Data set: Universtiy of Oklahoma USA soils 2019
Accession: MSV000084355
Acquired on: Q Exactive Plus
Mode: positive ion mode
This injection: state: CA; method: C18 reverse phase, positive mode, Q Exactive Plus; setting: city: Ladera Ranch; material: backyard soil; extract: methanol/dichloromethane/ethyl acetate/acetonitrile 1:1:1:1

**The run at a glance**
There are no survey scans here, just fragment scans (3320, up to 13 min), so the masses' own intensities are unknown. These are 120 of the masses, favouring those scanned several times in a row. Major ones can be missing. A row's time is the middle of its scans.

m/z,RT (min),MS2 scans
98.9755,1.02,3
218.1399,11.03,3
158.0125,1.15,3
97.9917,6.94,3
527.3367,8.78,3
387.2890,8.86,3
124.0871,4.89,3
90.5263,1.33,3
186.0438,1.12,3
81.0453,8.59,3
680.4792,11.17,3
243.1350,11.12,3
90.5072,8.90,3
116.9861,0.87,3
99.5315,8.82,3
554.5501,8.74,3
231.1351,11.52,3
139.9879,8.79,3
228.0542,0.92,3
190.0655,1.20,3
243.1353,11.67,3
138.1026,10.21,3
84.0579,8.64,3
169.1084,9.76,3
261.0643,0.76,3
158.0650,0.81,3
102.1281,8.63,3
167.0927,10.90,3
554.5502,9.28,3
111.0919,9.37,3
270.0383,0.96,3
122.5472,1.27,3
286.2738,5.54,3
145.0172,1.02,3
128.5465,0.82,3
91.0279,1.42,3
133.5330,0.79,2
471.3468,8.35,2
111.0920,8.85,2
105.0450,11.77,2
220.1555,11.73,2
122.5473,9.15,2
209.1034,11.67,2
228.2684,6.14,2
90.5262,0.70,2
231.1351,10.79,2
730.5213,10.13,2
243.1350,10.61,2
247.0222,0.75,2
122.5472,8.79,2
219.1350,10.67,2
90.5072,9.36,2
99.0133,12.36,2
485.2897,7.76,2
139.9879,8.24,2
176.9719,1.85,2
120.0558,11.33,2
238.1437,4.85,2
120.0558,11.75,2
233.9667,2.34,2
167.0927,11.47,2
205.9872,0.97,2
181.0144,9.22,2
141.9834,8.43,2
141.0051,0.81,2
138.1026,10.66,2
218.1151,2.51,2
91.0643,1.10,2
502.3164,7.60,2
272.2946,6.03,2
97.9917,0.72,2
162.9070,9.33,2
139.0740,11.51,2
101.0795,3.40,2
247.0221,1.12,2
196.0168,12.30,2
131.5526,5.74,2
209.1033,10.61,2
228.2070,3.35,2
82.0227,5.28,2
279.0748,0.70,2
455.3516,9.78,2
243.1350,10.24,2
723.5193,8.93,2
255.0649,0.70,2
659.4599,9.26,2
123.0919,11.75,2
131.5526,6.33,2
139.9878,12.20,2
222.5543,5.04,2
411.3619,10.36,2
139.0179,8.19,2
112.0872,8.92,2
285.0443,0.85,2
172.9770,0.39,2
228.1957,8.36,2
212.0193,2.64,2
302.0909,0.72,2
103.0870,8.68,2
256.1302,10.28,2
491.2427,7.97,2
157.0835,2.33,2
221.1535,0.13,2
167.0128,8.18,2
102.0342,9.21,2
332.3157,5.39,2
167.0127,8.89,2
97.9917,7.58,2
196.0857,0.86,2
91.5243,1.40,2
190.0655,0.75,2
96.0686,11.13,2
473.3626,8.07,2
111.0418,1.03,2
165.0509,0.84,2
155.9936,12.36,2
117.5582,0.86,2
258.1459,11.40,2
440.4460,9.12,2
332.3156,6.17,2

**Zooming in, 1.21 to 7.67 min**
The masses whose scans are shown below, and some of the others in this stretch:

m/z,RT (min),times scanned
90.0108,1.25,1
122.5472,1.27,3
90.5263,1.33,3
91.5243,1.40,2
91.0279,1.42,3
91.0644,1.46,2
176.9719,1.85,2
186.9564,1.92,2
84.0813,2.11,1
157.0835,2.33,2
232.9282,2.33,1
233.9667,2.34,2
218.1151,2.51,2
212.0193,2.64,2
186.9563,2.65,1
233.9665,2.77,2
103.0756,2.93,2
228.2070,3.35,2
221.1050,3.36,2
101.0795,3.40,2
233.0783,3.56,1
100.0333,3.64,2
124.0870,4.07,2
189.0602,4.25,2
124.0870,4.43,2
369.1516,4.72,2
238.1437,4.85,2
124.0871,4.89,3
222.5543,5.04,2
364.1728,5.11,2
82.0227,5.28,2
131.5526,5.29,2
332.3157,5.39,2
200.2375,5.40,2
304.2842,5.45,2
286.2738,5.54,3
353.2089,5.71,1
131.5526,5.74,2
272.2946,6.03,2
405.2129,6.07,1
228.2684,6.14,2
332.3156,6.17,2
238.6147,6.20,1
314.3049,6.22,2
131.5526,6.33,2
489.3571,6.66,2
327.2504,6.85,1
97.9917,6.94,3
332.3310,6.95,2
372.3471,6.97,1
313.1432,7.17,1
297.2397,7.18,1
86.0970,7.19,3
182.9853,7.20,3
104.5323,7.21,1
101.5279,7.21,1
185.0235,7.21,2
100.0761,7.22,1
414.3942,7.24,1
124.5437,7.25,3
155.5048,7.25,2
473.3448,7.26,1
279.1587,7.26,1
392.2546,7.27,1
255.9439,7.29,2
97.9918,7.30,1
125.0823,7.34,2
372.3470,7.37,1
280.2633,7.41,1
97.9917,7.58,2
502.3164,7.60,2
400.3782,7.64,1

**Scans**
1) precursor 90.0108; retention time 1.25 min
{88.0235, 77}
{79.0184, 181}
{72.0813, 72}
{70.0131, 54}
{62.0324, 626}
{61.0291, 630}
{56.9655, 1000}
Formula: undetermined. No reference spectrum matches.

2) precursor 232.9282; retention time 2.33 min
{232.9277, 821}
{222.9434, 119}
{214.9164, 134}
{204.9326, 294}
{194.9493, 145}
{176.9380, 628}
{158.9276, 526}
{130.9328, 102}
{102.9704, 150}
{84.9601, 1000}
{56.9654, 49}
Likely inorganic or metal-containing ion.

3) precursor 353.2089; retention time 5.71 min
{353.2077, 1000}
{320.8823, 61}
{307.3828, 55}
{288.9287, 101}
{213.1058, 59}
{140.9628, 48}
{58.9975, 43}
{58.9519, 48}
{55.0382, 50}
Tentative composition C18H34KO4+. This ion alone may not settle the call.

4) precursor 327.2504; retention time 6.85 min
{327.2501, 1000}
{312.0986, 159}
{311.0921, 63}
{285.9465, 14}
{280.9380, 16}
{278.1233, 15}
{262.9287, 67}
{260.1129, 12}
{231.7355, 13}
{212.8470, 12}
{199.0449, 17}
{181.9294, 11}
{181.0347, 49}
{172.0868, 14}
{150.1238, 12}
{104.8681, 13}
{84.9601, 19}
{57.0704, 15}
Small ions: 150.1238 C5H16N3O2+, 57.0704 C4H9+. Formula: undetermined. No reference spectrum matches.

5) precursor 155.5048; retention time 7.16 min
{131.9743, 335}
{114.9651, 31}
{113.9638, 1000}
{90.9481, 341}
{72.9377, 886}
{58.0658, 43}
Likely inorganic or metal-containing ion.

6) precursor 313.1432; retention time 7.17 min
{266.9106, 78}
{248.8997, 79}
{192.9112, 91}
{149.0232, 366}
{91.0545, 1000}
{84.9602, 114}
[M+H]+ of C19H20O4; probably Benzyl butyl phthalate, CCCCOC(=O)c1ccccc1C(=O)OCc1ccccc1 or a near isomer. Class: Benzene and substituted derivatives. This scan alone may not settle the call.
Assigned peaks:
  m/z 149.0232 C8H5O3+
  m/z 91.0545 C7H7+

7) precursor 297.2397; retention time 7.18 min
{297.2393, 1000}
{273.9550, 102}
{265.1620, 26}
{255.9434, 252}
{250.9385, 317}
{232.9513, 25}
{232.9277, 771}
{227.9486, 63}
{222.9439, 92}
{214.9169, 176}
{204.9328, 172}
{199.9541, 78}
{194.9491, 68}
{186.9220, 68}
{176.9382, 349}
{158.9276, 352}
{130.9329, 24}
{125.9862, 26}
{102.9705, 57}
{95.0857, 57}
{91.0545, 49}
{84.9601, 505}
Likely inorganic or metal-containing ion.

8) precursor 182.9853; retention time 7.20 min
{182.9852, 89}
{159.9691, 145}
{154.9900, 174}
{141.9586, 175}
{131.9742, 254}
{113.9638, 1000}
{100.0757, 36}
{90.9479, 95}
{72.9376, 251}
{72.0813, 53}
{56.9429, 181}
Likely inorganic or metal-containing ion.

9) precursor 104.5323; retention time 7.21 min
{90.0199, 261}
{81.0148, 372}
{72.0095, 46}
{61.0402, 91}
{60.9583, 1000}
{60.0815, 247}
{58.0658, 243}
Formula: undetermined. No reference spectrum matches.

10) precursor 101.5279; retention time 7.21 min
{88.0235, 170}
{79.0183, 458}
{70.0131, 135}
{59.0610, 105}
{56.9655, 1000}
Formula: undetermined. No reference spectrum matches.

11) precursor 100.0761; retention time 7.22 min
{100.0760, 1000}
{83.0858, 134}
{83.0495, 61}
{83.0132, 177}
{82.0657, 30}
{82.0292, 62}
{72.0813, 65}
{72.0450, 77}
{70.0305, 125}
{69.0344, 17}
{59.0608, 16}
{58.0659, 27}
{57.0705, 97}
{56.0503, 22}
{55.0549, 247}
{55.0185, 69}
Likely formula C5H9NO ([M+H]+, ion C5H10NO+).
Assigned peaks:
  m/z 100.0760 C5H10NO+ (precursor)
  m/z 83.0495 C5H7O+
  m/z 82.0657 C5H8N+
  m/z 72.0813 C4H10N+
  m/z 72.0450 C3H6NO+
  m/z 69.0344 C4H5O+
  m/z 58.0659 C3H8N+
  m/z 57.0705 C4H9+
  m/z 56.0503 C3H6N+
  m/z 55.0549 C4H7+
  m/z 55.0185 C3H3O+

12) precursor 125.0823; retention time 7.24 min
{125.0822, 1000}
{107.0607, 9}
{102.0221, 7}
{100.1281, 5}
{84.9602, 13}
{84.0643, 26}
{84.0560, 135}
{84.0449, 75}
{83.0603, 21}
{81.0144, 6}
Small ions: 84.0449 C4H6NO+, 83.0603 C4H7N2+. Often a marker: 84.0449 (glutamate or glutamine fragment); isomers are possible. Formula: undetermined. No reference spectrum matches.

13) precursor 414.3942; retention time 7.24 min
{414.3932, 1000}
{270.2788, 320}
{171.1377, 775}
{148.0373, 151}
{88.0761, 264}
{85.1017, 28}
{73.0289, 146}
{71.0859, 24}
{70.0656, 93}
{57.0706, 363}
Tentative composition C25H52NO3+.
Assigned peaks:
  m/z 414.3932 C25H52NO3+ (precursor)
  m/z 270.2788 C17H36NO+
  m/z 171.1377 C10H19O2+
  m/z 88.0761 C4H10NO+
  m/z 73.0289 C3H5O2+
  m/z 70.0656 C4H8N+
  m/z 57.0706 C4H9+

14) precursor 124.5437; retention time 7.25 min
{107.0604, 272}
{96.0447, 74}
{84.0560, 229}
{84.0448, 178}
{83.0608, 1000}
Formula: undetermined. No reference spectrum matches.

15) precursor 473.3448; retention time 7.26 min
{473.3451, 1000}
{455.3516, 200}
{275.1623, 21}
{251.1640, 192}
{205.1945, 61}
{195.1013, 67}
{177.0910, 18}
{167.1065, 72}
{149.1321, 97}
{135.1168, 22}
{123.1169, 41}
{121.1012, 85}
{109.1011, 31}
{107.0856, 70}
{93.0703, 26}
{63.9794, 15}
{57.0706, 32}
Small ions: 149.1321 C11H17+, 135.1168 C10H15+, 123.1169 C9H15+, 121.1012 C9H13+, 109.1011 C8H13+, 107.0856 C8H11+, 93.0703 C7H9+, 57.0706 C4H9+. Formula: undetermined. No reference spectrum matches.

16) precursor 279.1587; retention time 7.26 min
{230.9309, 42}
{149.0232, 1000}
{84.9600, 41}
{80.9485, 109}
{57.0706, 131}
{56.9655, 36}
Formula candidates: C16H23O4+, score 0.67. Top candidate: [M+H]+ of C16H22O4. Under C16H23O4+: fragments: 149.0232 C8H5O3+, 57.0706 C4H9+. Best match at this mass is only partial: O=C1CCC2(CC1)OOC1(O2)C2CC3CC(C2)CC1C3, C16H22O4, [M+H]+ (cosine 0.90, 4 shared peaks).

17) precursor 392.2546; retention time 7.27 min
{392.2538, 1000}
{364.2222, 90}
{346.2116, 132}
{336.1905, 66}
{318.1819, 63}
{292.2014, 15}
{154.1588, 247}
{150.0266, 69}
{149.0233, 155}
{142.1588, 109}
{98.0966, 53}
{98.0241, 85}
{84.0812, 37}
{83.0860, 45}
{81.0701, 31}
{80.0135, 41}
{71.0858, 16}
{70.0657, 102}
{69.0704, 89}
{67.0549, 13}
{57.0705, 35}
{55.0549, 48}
Precursor loses C2H4 to 364.2222, C2H6O to 346.2116. Small ions: 154.1588 C10H20N+, 142.1588 C9H20N+, 98.0966 C6H12N+, 98.0241 C4H4NO2+, 84.0812 C5H10N+, 83.0860 C6H11+, 81.0701 C6H9+, 80.0135 C4H2NO+, 71.0858 C5H11+, 70.0657 C4H8N+, 69.0704 C5H9+, 67.0549 C5H7+, 57.0705 C4H9+, 55.0549 C4H7+. Often a marker: 84.0812 (lysine or pipecolate immonium), 70.0657 (proline immonium); isomers are possible. Formula candidates: C21H34N3O4+, score 0.44. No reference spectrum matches.

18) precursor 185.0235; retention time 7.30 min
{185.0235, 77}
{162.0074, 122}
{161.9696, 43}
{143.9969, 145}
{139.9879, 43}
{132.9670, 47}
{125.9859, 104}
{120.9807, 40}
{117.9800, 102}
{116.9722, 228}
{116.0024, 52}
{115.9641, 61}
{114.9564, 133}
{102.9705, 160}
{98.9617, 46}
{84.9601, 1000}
Probably not a sample metabolite as such: calcium adduct ion, CaC5H9N2O3+.

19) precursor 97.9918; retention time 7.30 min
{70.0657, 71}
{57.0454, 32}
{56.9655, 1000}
Likely inorganic or metal-containing ion.

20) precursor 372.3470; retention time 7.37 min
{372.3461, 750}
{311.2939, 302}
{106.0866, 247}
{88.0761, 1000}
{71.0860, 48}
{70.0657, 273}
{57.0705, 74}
Likely formula C22H45NO3 ([M+H]+, ion C22H46NO3+). Class: Fatty Acyls.
Assigned peaks:
  m/z 372.3461 C22H46NO3+ (precursor)
  m/z 311.2939 C20H39O2+
  m/z 106.0866 C4H12NO2+
  m/z 88.0761 C4H10NO+
  m/z 71.0860 C5H11+
  m/z 70.0657 C4H8N+
  m/z 57.0705 C4H9+

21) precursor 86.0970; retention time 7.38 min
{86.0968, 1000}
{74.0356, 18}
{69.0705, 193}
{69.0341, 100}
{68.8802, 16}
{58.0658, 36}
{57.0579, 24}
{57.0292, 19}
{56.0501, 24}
Likely formula C5H11N ([M+H]+, ion C5H12N+).
Assigned peaks:
  m/z 86.0968 C5H12N+ (precursor)
  m/z 69.0705 C5H9+
  m/z 58.0658 C3H8N+
  m/z 56.0501 C3H6N+
Structure candidates for C5H11N [M+H]+, most likely first:
  0.06 pentan-2-imine, CCCC(C)=N
  0.06 Piperidine, C1CCNCC1
  0.88 other

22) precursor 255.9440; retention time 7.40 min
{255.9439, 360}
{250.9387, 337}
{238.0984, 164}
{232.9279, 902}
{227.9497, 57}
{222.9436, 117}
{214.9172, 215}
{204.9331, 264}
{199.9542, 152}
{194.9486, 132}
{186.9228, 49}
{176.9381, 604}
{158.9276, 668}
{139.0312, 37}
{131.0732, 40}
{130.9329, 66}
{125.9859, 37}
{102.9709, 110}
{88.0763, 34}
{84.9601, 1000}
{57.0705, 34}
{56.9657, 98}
Likely inorganic or metal-containing ion.

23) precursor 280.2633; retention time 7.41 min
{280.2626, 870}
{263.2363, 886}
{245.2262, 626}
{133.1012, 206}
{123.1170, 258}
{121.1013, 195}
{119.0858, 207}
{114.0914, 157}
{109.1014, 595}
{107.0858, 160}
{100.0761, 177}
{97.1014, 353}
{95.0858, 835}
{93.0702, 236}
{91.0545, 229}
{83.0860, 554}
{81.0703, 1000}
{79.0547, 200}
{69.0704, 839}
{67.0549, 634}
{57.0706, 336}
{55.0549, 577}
Tentatively the lipid FA 18:2 amide (C18H33NO, [M+H]+).
Assigned peaks:
  m/z 280.2626 C18H34NO+ (precursor)
  m/z 263.2363 C18H31O+
  m/z 245.2262 C18H29+
  m/z 133.1012 C10H13+
  m/z 123.1170 C9H15+
  m/z 121.1013 C9H13+
  m/z 119.0858 C9H11+
  m/z 114.0914 C6H12NO+
  m/z 109.1014 C8H13+
  m/z 107.0858 C8H11+
  m/z 100.0761 C5H10NO+
  m/z 97.1014 C7H13+
  m/z 95.0858 C7H11+
  m/z 93.0702 C7H9+
  m/z 91.0545 C7H7+
  m/z 83.0860 C6H11+
  m/z 81.0703 C6H9+
  m/z 79.0547 C6H7+
  m/z 69.0704 C5H9+
  m/z 67.0549 C5H7+
  m/z 57.0706 C4H9+
  m/z 55.0549 C4H7+

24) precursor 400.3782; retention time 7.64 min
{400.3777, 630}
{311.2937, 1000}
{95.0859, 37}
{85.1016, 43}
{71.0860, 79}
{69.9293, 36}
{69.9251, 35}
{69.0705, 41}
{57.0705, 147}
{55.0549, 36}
Likely formula C24H50NO3 ([M]+, ion C24H50NO3+).
Assigned peaks:
  m/z 400.3777 C24H50NO3+ (precursor)
  m/z 311.2937 C20H39O2+
  m/z 85.1016 C6H13+
  m/z 71.0860 C5H11+
  m/z 69.0705 C5H9+
  m/z 57.0705 C4H9+
Structure candidates for C24H50NO3 [M]+, most likely first:
  0.49 2-hydroxyethyl-dimethyl-(2-octadecanoyloxyethyl)azanium, CCCCCCCCCCCCCCCCCC(=O)OCC[N+](C)(C)CCO
  0.51 other

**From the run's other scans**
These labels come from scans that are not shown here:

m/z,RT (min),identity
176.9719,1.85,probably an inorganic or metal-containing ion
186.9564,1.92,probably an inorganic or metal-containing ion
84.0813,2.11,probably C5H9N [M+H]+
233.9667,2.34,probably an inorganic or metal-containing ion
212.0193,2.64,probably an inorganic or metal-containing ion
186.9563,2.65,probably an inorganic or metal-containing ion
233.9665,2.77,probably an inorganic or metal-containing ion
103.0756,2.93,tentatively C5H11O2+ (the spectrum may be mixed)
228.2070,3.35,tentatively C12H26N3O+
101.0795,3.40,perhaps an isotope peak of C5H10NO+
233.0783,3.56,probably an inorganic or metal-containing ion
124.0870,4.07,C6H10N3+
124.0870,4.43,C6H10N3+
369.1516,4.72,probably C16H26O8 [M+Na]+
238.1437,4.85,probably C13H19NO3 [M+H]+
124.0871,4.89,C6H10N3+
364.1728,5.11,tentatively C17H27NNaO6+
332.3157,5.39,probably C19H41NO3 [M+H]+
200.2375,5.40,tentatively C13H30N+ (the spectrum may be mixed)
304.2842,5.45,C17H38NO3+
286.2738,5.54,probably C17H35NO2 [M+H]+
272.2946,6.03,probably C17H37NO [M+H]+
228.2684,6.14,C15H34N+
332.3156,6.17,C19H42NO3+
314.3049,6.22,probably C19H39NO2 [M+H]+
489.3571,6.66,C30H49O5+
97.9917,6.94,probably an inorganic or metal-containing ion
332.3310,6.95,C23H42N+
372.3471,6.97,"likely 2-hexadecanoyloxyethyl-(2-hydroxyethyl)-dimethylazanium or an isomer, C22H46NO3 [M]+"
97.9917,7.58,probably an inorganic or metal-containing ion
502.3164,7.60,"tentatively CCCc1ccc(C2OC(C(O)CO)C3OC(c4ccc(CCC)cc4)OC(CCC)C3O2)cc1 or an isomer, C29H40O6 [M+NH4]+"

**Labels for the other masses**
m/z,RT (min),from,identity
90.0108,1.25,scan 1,unlabelled
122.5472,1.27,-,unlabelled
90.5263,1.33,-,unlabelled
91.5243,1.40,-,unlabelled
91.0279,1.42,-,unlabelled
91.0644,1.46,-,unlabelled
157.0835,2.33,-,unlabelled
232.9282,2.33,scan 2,probably an inorganic or metal-containing ion
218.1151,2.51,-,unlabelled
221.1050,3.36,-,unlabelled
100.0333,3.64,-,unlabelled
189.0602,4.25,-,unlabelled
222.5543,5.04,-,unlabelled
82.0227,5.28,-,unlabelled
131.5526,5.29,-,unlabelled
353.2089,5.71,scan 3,tentatively C18H34KO4+
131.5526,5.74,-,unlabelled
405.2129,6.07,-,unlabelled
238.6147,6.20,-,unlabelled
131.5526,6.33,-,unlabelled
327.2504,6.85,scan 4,unlabelled
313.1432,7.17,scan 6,"likely Benzyl butyl phthalate or an isomer, C19H20O4 [M+H]+, usually a lab contaminant"
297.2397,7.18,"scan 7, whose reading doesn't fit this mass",unlabelled
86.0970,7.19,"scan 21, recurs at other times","probably C5H11N [M+H]+ (perhaps background, or a peak's tail)"
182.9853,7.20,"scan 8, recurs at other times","probably an inorganic or metal-containing ion (perhaps background, or a peak's tail)"
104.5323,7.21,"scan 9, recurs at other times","unlabelled (perhaps background, or a peak's tail)"
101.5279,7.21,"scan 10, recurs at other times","unlabelled (perhaps background, or a peak's tail)"
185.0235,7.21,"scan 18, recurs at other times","probably a calcium adduct ion (perhaps background, or a peak's tail)"
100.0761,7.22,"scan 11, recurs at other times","probably C5H9NO [M+H]+ (perhaps background, or a peak's tail)"
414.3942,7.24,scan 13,tentatively C25H52NO3+
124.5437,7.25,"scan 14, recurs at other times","unlabelled (perhaps background, or a peak's tail)"
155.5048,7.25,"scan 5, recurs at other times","probably an inorganic or metal-containing ion (perhaps background, or a peak's tail)"
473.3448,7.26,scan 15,unlabelled
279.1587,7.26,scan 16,unlabelled
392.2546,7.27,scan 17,unlabelled
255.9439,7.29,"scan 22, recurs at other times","probably an inorganic or metal-containing ion (perhaps background, or a peak's tail)"
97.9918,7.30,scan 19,probably an inorganic or metal-containing ion
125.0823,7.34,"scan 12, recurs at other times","unlabelled (perhaps background, or a peak's tail)"
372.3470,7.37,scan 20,probably C22H45NO3 [M+H]+
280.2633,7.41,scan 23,"tentatively FA 18:2 amide, C18H33NO [M+H]+"
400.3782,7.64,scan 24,probably C24H50NO3 [M]+